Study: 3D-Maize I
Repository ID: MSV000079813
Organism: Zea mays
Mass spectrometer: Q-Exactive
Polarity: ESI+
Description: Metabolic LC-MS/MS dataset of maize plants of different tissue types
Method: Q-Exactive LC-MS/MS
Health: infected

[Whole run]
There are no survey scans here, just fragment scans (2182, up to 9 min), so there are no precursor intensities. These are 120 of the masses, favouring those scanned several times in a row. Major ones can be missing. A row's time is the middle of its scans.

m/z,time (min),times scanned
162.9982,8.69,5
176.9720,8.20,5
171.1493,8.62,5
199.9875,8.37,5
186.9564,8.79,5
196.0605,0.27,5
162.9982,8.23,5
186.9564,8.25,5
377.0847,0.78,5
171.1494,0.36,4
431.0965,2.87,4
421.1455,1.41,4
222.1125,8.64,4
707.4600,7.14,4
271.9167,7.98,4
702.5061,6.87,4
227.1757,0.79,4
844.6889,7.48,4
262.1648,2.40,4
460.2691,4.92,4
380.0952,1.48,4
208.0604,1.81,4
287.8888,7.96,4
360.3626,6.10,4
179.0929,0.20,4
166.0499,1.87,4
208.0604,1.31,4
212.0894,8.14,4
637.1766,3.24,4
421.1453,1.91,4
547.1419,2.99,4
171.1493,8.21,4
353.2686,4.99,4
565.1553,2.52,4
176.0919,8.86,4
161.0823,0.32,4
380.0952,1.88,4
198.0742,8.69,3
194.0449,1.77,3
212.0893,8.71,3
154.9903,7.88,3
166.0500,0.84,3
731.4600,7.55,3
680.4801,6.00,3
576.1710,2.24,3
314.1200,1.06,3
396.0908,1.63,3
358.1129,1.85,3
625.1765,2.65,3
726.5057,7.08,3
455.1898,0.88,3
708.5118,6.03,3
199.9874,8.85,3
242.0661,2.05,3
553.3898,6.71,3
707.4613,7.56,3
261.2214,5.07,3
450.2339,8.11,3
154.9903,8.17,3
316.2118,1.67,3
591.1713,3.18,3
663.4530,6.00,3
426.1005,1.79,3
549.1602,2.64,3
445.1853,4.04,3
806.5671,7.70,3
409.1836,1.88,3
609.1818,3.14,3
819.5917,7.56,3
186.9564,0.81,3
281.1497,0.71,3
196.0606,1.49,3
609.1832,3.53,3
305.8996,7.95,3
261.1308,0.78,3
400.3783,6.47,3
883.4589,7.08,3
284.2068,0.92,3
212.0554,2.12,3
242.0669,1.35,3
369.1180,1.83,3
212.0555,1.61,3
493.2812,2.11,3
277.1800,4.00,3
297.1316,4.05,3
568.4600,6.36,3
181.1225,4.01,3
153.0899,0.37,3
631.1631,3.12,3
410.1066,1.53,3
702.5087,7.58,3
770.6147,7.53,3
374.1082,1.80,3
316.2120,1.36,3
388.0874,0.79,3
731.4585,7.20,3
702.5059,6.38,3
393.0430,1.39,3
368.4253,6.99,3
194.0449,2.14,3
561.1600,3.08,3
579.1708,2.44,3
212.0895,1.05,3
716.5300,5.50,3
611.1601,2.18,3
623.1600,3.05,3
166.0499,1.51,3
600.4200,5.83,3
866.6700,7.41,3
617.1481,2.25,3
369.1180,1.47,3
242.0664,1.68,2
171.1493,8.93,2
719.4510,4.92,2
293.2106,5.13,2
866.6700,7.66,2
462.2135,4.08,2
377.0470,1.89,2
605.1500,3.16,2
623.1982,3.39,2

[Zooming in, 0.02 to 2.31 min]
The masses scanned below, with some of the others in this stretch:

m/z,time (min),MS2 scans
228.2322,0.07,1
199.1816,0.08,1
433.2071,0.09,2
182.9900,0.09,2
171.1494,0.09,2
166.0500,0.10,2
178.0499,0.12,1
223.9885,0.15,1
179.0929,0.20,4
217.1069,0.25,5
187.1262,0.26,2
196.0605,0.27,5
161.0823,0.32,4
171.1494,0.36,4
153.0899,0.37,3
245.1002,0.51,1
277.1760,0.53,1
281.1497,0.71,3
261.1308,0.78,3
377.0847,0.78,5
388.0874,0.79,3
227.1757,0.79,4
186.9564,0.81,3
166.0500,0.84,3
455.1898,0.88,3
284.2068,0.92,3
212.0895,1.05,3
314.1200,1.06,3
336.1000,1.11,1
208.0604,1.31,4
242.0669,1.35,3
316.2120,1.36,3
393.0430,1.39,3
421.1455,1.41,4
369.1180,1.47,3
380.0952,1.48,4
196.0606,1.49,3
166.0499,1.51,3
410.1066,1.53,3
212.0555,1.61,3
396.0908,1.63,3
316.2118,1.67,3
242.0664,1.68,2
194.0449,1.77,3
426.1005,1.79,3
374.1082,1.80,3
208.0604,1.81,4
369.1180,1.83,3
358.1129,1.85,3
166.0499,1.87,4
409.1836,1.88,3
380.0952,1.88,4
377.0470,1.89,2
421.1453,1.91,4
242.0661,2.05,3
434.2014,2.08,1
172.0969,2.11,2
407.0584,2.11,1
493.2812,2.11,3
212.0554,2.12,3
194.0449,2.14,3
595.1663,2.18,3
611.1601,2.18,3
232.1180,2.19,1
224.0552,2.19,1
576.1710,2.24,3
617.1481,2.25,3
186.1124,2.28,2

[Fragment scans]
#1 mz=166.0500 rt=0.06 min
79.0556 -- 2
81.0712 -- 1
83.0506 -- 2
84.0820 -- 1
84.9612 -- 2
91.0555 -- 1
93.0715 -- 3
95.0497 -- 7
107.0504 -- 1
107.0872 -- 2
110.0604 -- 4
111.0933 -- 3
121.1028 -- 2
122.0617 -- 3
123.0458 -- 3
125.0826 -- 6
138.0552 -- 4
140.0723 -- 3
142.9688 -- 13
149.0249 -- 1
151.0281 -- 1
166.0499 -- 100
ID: Best ion formula, uncertain: C8H8NO3+. This scan alone may not settle the call.

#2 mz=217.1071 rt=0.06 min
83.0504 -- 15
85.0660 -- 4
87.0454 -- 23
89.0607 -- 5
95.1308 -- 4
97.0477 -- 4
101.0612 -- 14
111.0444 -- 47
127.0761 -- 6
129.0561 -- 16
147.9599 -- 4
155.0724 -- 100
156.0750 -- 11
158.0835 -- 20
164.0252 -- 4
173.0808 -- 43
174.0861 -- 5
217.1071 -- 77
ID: Best ion formula, uncertain: C9H14N4NaO+. This scan alone may not settle the call. Much of the strong signal is not assigned to this ion.

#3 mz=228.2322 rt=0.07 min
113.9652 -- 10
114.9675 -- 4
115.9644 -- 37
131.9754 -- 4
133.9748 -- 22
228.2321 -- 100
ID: Best ion formula, uncertain: C14H30NO+. This scan alone may not settle the call.

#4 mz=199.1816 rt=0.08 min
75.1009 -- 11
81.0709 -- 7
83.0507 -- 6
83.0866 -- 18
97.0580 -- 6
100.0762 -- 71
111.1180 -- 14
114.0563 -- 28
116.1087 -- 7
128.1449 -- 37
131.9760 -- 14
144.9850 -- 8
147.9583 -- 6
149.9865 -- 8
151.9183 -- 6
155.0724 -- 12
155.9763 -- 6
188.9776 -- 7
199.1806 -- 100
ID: Best ion formula, uncertain: C11H23N2O+. This spectrum alone may not be enough to confirm it.

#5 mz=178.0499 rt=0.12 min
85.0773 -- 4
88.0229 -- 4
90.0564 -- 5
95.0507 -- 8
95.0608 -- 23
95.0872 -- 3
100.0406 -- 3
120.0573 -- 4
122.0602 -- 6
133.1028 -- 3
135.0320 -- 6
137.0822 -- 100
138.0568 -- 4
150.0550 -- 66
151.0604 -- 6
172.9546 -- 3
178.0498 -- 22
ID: Composition C9H8NO3+; not identified further. This scan alone may not settle the call. Much of the strong signal is not assigned to this ion.

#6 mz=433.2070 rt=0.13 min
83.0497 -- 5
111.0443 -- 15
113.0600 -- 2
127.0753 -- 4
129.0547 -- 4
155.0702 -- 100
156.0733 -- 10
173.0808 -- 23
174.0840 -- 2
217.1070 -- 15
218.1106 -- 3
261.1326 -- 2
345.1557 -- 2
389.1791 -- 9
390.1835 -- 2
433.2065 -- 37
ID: [M+H]+ of C20H32O10; best candidate, uncertain: 1,4,7,14,17,20-hexaoxacyclohexacosane-8,13,21,26-tetrone, O=C1CCCCC(=O)OCCOCCOC(=O)CCCCC(=O)OCCOCCO1. Class: Carboxylic acids and derivatives.
Ranked candidates for C20H32O10 [M+H]+:
  1,4,7,14,17,20-hexaoxacyclohexacosane-8,13,21,26-tetrone, O=C1CCCCC(=O)OCCOCCOC(=O)CCCCC(=O)OCCOCCO1: 67%
  other: 33%
Peaks:
  m/z 433.2065 C20H33O10+ precursor
  m/z 217.1070 C10H17O5+
  m/z 173.0808 C8H13O4+
  m/z 155.0702 C8H11O3+
  m/z 129.0547 C6H9O3+
  m/z 127.0753 C7H11O2+
  m/z 111.0443 C6H7O2+
  m/z 83.0497 C5H7O+

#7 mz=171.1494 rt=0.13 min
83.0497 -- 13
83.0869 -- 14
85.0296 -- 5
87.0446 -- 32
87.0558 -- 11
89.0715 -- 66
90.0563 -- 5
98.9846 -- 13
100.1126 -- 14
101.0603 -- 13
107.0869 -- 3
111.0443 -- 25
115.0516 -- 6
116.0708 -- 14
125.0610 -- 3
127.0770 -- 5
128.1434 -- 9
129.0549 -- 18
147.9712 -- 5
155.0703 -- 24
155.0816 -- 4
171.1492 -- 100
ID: Best ion formula, uncertain: C9H19N2O+.

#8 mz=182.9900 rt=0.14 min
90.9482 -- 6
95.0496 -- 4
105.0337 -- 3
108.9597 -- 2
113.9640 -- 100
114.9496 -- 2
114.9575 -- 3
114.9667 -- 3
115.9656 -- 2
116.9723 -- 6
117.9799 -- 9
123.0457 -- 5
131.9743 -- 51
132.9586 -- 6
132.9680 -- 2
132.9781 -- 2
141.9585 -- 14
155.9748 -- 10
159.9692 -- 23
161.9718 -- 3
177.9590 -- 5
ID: Likely inorganic or metal-containing ion.

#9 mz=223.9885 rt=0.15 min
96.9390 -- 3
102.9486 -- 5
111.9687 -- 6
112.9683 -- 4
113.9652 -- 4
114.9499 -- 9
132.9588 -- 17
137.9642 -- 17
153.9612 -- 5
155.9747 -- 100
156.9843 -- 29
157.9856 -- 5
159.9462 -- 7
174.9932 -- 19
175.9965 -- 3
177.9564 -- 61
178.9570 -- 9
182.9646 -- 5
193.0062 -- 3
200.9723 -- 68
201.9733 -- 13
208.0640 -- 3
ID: Likely inorganic or metal-containing ion.

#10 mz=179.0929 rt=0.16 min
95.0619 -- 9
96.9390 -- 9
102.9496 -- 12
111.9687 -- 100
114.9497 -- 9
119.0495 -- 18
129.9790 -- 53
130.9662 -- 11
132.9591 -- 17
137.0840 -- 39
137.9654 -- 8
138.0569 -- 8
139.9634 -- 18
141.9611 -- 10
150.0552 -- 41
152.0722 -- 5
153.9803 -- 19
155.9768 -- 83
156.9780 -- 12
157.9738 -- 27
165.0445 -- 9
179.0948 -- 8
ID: Best ion formula, uncertain: C8H11N4O+. This scan alone may not settle the call. Much of the strong signal is not assigned to this ion.

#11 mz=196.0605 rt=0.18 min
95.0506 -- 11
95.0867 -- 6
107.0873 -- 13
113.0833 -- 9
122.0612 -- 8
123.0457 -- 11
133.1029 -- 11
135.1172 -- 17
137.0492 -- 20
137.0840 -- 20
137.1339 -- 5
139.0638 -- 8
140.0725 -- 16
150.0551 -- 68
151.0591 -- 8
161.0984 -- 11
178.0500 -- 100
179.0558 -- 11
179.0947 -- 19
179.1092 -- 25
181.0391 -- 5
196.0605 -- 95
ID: C9H10NO4+; most likely C9H9NO4 as [M+H]+. No structure assigned.

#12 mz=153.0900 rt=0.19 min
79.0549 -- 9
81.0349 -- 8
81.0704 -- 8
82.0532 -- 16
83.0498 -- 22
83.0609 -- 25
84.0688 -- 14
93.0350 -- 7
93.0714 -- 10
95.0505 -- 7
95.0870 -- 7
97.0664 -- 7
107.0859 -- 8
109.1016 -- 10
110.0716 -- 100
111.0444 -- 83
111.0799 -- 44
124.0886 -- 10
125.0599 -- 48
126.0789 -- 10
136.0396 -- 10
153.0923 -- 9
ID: Precursor loses C2H4 to 125.0599, C2H2O to 111.0799, C3H6 to 111.0444. Small ions: 125.0599 C7H9O2+, 111.0444 C6H7O2+, 110.0716 C5H8N3+, 109.1016 C8H13+, 107.0859 C8H11+, 83.0609 C4H7N2+, 83.0498 C5H7O+, 81.0704 C6H9+, 79.0549 C6H7+. Possible markers: 110.0716 (histidine immonium).

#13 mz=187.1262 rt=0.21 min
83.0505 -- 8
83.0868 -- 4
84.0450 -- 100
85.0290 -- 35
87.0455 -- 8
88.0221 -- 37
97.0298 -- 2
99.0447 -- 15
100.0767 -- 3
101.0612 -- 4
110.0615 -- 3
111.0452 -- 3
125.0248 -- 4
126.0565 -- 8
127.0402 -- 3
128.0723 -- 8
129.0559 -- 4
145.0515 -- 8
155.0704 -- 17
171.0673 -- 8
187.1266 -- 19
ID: Best ion formula, uncertain: C9H19N2S+. This spectrum alone may not be enough to confirm it. Much of the strong signal is not assigned to this ion.

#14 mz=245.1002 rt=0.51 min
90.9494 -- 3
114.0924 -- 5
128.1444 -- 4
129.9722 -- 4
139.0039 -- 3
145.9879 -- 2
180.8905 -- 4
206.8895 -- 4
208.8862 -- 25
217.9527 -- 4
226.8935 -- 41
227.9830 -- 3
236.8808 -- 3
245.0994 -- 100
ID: Small ions: 114.0924 C6H12NO+.

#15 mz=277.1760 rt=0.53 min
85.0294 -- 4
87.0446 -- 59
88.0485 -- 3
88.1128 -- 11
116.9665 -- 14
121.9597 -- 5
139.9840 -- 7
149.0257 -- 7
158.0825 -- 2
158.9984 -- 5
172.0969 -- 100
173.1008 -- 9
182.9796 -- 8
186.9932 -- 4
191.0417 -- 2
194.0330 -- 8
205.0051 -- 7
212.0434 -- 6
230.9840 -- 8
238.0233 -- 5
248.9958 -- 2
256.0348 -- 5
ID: Best ion formula, uncertain: C12H25N2O5+. This scan alone may not settle the call.
Peaks:
  m/z 172.0969 C8H14NO3+
  m/z 88.1128 C5H14N+
  m/z 87.0446 C4H7O2+

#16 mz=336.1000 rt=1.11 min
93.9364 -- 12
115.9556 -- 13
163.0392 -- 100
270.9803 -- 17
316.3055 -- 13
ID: Candidate ion formulas, none certain: C16H19NO5P+, score 0.13.

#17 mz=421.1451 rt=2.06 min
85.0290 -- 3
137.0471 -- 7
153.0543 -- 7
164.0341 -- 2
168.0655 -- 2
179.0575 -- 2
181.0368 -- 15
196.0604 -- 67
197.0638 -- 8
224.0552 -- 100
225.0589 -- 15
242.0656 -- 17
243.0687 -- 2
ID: Composition C16H25N2O11+; not identified further. Class: Organooxygen compounds.
Peaks:
  m/z 242.0656 C10H12NO6+
  m/z 224.0552 C10H10NO5+
  m/z 196.0604 C9H10NO4+
  m/z 181.0368 C8H7NO4+•
  m/z 153.0543 C8H9O3+

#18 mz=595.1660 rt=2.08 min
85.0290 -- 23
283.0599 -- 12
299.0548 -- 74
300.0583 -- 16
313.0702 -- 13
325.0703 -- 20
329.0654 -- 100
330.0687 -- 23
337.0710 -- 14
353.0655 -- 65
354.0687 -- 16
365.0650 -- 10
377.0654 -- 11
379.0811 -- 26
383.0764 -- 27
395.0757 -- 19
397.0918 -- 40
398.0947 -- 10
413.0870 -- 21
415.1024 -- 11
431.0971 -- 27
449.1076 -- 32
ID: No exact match. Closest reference: Neoeriocitrin, CC1OC(OC2C(Oc3cc(O)c4c(c3)OC(c3ccc(O)c(O)c3)CC4=O)OC(CO)C(O)C2O)C(O)C(O)C1O ([M+H-H2O]+ 579.1708), shifted by +15.9949 (+O). Ion formula C27H31O15+. Most simply an extra oxygen (hydroxylated or oxidized form), position undetermined. The scaffold is a hypothesis.
Peaks:
  m/z 449.1076 C21H21O11+
  m/z 431.0971 C21H19O10+
  m/z 415.1024 C21H19O9+
  m/z 413.0870 C21H17O9+
  m/z 397.0918 C21H17O8+
  m/z 383.0764 C20H15O8+
  m/z 353.0655 C19H13O7+
  m/z 337.0710 C19H13O6+
  m/z 329.0654 C17H13O7+
  m/z 325.0703 C18H13O6+
  m/z 313.0702 C17H13O6+
  m/z 299.0548 C16H11O6+
  m/z 283.0599 C16H11O5+
  m/z 85.0290 C4H5O2+

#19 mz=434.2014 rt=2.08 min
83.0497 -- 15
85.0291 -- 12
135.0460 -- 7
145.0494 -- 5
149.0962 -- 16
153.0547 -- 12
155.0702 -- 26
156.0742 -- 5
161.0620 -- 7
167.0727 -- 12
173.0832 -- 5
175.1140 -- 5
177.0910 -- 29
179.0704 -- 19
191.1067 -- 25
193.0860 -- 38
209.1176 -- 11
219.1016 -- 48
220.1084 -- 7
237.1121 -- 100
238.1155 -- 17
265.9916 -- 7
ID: C19H32NO10+; most likely C19H28O10 as [M+NH4]+. No structure assigned.
Peaks:
  m/z 237.1121 C13H17O4+
  m/z 219.1016 C13H15O3+
  m/z 209.1176 C12H17O3+
  m/z 193.0860 C11H13O3+
  m/z 191.1067 C12H15O2+
  m/z 179.0704 C10H11O3+
  m/z 177.0910 C11H13O2+
  m/z 167.0727 C12H9N+•
  m/z 155.0702 C8H11O3+
  m/z 153.0547 C8H9O3+
  m/z 149.0962 C10H13O+
  m/z 145.0494 C6H9O4+
  m/z 85.0291 C4H5O2+
  m/z 83.0497 C5H7O+

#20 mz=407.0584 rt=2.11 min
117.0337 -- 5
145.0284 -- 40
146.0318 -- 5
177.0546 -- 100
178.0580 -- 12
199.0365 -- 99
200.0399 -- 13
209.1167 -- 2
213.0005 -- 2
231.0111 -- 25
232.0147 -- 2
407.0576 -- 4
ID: C16H16NaO11+; most likely C16H16O11 as [M+Na]+. No structure assigned.
Ranked candidates for C16H16O11 [M+Na]+:
  2-Feruloylhydroxycitric acid, COc1cc(C=CC(=O)OC(C(=O)O)C(O)(CC(=O)O)C(=O)O)ccc1O: 45%
  other: 55%
Peaks:
  m/z 407.0576 C16H16NaO11+ precursor
  m/z 231.0111 C6H8NaO8+
  m/z 199.0365 C10H8NaO3+
  m/z 177.0546 C10H9O3+
  m/z 145.0284 C9H5O2+
  m/z 117.0337 C8H5O+

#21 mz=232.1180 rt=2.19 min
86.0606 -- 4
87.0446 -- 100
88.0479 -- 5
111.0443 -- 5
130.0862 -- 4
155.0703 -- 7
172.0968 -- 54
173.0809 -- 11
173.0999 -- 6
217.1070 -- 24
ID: C10H18NO5+; most likely C10H17NO5 as [M+H]+. No structure assigned. Class: Carboxylic acids and derivatives.
Ranked candidates for C10H17NO5 [M+H]+:
  2-[acetyl(2-acetyloxyethyl)amino]ethyl acetate, CC(=O)OCCN(CCOC(C)=O)C(C)=O: 16%
  other: 84%
Peaks:
  m/z 173.0809 C8H13O4+ (loss of C2H5NO)
  m/z 172.0968 C8H14NO3+ (loss of C2H4O2)
  m/z 155.0703 C8H11O3+ (loss of C2H7NO2)
  m/z 130.0862 C6H12NO2+
  m/z 111.0443 C6H7O2+
  m/z 87.0446 C4H7O2+
  m/z 86.0606 C4H8NO+

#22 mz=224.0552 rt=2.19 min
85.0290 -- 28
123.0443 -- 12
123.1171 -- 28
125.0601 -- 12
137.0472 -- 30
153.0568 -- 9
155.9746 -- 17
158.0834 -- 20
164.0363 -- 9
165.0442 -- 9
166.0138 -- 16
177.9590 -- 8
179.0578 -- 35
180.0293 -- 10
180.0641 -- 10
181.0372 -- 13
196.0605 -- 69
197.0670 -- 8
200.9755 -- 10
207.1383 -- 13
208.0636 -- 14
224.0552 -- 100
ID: Composition C10H10NO5+; not identified further.
Peaks:
  m/z 224.0552 C10H10NO5+ precursor
  m/z 196.0605 C9H10NO4+ (loss of CO)
  m/z 181.0372 C8H7NO4+•
  m/z 180.0293 C8H6NO4+ (loss of C2H4O)
  m/z 179.0578 C9H9NO3+•
  m/z 166.0138 C7H4NO4+ (loss of C3H6O)
  m/z 137.0472 C7H7NO2+•
  m/z 125.0601 C7H9O2+ (loss of C3HNO3)
  m/z 123.0443 C7H7O2+
  m/z 85.0290 C4H5O2+

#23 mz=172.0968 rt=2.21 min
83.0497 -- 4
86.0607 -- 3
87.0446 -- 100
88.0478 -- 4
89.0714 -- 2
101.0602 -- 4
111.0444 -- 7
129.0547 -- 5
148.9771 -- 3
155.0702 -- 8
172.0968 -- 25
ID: Composition C8H14NO3+; not identified further.
Peaks:
  m/z 172.0968 C8H14NO3+ precursor
  m/z 155.0702 C8H11O3+ (loss of NH3)
  m/z 129.0547 C6H9O3+ (loss of C2H5N)
  m/z 111.0444 C6H7O2+ (loss of C2H7NO)
  m/z 101.0602 C5H9O2+ (loss of C3H5NO)
  m/z 87.0446 C4H7O2+ (loss of C4H7NO)

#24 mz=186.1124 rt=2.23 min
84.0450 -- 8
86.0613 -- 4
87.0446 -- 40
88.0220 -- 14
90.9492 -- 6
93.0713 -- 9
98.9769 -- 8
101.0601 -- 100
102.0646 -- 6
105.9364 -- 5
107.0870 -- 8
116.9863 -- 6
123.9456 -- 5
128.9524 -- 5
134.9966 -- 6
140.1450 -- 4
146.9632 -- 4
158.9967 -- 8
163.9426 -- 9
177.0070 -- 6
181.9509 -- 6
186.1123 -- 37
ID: Composition C9H16NO3+; not identified further.
Peaks:
  m/z 186.1123 C9H16NO3+ precursor
  m/z 101.0601 C5H9O2+ (loss of C4H7NO)
  m/z 87.0446 C4H7O2+ (loss of C5H9NO)
  m/z 84.0450 C4H6NO+

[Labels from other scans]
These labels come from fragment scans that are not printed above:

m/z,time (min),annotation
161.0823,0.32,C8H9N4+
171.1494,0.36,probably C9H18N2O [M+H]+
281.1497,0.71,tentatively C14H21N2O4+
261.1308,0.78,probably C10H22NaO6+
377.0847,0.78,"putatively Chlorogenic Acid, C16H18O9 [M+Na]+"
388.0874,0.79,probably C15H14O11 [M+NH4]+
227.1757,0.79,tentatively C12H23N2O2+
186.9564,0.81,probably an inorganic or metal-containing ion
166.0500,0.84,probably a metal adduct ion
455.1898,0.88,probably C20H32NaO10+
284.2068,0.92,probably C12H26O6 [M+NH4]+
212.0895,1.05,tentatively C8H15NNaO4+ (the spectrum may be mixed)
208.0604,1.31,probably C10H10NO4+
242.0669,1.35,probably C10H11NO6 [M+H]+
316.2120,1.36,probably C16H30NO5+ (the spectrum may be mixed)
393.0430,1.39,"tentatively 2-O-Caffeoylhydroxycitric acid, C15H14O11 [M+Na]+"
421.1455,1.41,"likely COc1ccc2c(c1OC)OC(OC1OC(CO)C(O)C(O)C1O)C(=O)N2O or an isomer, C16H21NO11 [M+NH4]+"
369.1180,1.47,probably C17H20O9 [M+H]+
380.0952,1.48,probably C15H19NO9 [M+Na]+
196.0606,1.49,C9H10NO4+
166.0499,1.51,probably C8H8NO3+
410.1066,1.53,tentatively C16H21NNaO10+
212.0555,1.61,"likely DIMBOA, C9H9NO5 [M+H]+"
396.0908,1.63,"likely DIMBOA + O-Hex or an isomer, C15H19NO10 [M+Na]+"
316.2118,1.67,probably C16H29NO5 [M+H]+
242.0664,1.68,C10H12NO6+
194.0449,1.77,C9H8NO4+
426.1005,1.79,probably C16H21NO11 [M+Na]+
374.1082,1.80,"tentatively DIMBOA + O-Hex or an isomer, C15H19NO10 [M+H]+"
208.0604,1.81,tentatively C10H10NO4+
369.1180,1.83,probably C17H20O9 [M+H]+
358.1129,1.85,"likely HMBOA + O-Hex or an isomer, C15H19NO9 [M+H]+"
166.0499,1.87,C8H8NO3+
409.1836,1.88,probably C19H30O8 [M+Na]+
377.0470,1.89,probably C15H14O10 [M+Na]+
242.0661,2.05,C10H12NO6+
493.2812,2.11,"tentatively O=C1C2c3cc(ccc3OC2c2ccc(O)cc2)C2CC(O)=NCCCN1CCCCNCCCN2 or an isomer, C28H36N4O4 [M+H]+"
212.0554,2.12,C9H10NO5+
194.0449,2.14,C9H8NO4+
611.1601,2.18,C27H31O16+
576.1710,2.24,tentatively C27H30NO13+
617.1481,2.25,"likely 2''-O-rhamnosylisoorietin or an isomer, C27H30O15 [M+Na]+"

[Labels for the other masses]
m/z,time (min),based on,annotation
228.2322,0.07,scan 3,tentatively C14H30NO+
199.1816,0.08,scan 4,tentatively C11H23N2O+
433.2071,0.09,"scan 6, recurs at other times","tentatively 1,4,7,14,17,20-hexaoxacyclohexacosane-8,13,21,26-tetrone, C20H32O10 [M+H]+, usually a lab contaminant (perhaps background, or a peak's tail)"
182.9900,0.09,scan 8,probably an inorganic or metal-containing ion
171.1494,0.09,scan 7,tentatively C9H19N2O+
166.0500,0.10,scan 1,tentatively C8H8NO3+
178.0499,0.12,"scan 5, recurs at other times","probably C9H8NO3+ (the spectrum may be mixed) (perhaps background, or a peak's tail)"
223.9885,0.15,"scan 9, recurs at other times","probably an inorganic or metal-containing ion (perhaps background, or a peak's tail)"
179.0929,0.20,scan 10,tentatively C8H11N4O+ (the spectrum may be mixed)
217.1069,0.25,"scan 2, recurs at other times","tentatively C9H14N4NaO+ (the spectrum may be mixed) (perhaps background, or a peak's tail)"
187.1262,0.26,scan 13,tentatively C9H19N2S+ (the spectrum may be mixed)
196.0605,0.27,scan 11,probably C9H9NO4 [M+H]+
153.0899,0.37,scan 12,unassigned
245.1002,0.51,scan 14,unassigned
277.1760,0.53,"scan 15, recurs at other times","tentatively C12H25N2O5+ (perhaps background, or a peak's tail)"
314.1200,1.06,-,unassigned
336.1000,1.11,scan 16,unassigned
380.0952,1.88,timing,probably [M+Na]+ of the molecule that gives 358.1129 (likely HMBOA + O-Hex or an isomer)
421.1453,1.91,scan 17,C16H25N2O11+
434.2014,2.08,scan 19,probably C19H28O10 [M+NH4]+
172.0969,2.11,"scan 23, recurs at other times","C8H14NO3+ (perhaps background, or a peak's tail)"
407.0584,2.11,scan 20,probably C16H16O11 [M+Na]+
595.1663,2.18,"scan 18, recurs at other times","C27H31O15+ (perhaps background, or a peak's tail)"
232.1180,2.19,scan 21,probably C10H17NO5 [M+H]+
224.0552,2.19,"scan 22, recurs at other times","C10H10NO5+ (perhaps background, or a peak's tail)"
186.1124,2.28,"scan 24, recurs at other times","C9H16NO3+ (perhaps background, or a peak's tail)"

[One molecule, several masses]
- At 1.85 min, 2 masses probably come from one molecule, likely HMBOA + O-Hex or an isomer (C15H19NO9): 358.1129 [M+H]+ and 380.0952 [M+Na]+.